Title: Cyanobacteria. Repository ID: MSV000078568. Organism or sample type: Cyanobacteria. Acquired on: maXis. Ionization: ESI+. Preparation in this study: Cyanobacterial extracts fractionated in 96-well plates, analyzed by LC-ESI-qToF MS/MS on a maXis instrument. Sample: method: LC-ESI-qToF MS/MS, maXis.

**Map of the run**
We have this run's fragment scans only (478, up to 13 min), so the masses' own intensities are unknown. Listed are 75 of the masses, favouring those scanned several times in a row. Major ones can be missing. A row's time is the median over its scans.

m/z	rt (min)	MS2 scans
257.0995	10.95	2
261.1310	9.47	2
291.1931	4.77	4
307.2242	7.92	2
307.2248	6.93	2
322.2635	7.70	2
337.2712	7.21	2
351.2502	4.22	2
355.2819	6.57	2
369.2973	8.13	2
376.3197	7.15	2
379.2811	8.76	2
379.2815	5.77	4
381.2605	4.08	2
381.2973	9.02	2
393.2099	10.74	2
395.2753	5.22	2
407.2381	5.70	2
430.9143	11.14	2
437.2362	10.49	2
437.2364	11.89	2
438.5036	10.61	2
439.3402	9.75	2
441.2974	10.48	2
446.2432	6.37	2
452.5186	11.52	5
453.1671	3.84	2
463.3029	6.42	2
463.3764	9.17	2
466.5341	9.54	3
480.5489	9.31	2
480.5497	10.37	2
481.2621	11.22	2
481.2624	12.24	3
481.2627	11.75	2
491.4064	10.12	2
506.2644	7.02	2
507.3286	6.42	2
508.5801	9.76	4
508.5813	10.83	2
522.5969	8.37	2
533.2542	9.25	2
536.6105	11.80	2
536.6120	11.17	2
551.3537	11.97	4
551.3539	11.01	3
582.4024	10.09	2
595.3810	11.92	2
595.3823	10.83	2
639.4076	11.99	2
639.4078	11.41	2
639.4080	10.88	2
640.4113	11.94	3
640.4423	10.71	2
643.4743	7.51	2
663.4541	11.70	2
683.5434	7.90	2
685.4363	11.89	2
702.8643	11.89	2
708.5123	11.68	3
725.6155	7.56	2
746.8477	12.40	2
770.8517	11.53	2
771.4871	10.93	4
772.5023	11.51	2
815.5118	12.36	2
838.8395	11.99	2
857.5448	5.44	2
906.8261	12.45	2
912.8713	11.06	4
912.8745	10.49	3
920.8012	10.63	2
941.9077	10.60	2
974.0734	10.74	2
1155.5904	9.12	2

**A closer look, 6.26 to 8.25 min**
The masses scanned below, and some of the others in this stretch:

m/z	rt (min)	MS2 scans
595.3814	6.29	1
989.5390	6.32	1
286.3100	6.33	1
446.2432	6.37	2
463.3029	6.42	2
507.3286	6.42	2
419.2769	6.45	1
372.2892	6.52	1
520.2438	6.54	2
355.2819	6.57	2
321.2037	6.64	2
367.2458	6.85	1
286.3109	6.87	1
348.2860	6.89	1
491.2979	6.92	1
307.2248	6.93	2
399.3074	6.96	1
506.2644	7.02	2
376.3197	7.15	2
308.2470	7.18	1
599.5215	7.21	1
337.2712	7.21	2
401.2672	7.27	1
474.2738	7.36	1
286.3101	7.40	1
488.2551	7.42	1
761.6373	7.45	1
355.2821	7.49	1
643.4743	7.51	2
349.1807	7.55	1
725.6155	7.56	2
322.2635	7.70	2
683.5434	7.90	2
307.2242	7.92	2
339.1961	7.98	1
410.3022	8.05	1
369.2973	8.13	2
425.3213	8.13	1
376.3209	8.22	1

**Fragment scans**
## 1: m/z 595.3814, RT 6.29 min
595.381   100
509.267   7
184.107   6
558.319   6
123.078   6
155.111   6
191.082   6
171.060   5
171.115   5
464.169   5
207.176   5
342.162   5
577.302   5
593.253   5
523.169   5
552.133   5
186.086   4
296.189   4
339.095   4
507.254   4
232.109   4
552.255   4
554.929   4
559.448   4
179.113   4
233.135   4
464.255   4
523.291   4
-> Best ion formula, uncertain: C31H56NaO9+. Another ion of the same compound would help confirm this.

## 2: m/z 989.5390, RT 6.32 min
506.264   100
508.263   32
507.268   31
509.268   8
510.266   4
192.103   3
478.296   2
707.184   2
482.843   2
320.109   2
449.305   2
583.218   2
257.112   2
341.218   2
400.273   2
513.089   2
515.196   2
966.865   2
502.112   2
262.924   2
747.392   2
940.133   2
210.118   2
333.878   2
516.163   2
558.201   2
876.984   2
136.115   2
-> Best ion formula, uncertain: C52H84Cl2N2NaO10+.

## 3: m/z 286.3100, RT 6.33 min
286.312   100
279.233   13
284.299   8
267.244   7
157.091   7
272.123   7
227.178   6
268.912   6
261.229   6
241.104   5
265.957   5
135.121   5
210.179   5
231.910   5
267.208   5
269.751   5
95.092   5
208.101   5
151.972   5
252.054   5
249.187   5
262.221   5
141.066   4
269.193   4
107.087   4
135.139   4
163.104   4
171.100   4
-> Best ion formula, uncertain: C18H40NO+. This scan alone may not settle the call.

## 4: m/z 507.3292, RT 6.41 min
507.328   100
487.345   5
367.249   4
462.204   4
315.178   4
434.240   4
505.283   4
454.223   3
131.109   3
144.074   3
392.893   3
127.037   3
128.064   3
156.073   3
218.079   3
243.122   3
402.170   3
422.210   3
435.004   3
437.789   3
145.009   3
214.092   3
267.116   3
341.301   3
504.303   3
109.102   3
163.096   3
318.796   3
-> Best ion formula, uncertain: C29H47O7+. This scan alone may not settle the call.

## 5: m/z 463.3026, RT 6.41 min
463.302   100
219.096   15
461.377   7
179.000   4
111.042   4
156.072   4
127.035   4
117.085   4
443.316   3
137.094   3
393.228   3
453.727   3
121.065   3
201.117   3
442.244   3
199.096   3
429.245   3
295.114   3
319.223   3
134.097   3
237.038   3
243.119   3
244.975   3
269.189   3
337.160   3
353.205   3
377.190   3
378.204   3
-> Ion formula C25H44NaO6+; adduct and structure open. Another ion of the same compound would help confirm this.

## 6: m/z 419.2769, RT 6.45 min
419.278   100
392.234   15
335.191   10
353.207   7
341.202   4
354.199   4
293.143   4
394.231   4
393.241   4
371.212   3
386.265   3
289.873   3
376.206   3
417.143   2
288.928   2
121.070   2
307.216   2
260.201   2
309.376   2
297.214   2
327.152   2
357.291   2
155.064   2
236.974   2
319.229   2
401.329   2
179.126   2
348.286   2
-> Ion formula C23H40NaO5+; adduct and structure open. Another ion of the same compound would help confirm this.

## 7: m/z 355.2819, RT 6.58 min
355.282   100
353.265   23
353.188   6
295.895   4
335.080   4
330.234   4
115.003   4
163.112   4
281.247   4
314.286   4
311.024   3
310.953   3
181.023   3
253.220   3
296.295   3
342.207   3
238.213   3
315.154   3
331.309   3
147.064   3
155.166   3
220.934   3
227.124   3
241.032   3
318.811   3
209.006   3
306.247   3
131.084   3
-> Best ion formula, uncertain: C21H39O4+. This scan alone may not settle the call.

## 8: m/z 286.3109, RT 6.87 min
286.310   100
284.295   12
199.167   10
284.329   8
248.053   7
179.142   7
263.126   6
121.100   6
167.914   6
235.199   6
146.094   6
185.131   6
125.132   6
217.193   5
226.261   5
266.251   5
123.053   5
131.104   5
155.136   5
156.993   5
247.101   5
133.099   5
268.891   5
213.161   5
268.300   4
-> Best ion formula, uncertain: C18H40NO+. This scan alone may not settle the call.

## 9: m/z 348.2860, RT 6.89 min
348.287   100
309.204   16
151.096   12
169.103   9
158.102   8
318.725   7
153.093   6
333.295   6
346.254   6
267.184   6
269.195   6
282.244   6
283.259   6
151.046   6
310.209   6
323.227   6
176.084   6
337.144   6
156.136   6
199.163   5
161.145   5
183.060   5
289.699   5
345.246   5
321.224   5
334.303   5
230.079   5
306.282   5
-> Ion formula C20H39NNaO2+; adduct and structure open. Another ion of the same compound would help confirm this.

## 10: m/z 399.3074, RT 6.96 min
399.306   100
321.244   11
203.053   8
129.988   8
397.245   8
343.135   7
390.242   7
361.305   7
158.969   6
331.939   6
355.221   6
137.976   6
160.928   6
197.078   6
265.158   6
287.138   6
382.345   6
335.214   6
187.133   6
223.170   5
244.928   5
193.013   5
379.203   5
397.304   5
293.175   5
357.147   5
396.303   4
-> Best ion formula, uncertain: C21H44NaO5+. Another ion of the same compound would help confirm this.

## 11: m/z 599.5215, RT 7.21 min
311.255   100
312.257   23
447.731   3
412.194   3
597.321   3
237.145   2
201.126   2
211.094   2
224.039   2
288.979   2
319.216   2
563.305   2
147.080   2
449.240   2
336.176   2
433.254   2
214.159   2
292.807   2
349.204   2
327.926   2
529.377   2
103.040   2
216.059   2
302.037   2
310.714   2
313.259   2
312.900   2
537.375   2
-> Best ion formula, uncertain: C34H72NaO6+.

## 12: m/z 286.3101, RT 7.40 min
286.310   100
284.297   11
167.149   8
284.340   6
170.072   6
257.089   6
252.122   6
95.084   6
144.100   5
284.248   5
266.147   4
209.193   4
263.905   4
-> Best ion formula, uncertain: C18H40NO+. This scan alone may not settle the call.

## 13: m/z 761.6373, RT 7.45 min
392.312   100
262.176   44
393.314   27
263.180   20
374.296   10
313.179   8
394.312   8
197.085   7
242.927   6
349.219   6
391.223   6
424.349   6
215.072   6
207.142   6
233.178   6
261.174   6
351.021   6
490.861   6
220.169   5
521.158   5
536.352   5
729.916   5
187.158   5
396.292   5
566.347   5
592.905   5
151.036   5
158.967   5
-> Best ion formula, uncertain: C44H86N2NaO6+. This scan alone may not settle the call.
Peaks:
262.176 = C14H25NNaO2+
215.072 = C13H11O3+

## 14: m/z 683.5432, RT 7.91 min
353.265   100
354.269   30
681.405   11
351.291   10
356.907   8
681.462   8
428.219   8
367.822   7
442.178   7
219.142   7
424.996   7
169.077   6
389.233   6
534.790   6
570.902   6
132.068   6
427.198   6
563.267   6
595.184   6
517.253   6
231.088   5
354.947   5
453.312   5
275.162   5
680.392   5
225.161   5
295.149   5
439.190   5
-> Ion formula C38H76NaO8+; adduct and structure open. This scan alone may not settle the call.
Peaks:
351.291 = C22H39O3+
231.088 = C10H15O6+

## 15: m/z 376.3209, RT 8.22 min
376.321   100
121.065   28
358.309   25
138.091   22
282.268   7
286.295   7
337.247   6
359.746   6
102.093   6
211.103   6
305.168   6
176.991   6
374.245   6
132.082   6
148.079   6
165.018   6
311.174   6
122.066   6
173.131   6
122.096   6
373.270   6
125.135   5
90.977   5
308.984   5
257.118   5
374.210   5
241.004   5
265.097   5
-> [M+H]+ of C24H41NO2; a weak lead is N-[2-(4-hydroxyphenyl)ethyl]hexadecanamide, CCCCCCCCCCCCCCCC(=O)NCCc1ccc(O)cc1 or something close to it.

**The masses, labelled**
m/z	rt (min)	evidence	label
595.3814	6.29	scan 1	tentatively C31H56NaO9+
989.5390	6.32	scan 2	tentatively C52H84Cl2N2NaO10+
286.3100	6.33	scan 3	tentatively C18H40NO+
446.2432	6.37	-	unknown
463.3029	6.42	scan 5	probably C25H44NaO6+
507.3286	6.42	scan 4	tentatively C29H47O7+
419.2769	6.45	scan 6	probably C23H40NaO5+
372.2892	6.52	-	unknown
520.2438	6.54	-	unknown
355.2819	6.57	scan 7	tentatively C21H39O4+
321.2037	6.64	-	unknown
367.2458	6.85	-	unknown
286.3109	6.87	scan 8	tentatively C18H40NO+
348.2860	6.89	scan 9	probably C20H39NNaO2+
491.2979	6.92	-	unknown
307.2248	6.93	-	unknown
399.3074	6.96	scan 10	tentatively C21H44NaO5+
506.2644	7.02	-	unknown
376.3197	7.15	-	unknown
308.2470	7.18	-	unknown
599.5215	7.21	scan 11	tentatively C34H72NaO6+
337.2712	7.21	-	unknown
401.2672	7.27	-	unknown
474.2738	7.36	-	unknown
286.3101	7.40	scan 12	tentatively C18H40NO+
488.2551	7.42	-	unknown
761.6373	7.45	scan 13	tentatively C44H86N2NaO6+
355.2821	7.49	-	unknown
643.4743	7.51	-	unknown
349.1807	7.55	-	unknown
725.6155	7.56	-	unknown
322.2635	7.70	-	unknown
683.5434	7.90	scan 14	probably C38H76NaO8+
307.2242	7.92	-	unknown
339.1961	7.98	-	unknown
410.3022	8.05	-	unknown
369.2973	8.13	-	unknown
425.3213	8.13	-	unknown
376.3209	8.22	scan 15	tentatively N-[2-(4-hydroxyphenyl)ethyl]hexadecanamide or an isomer, C24H41NO2 [M+H]+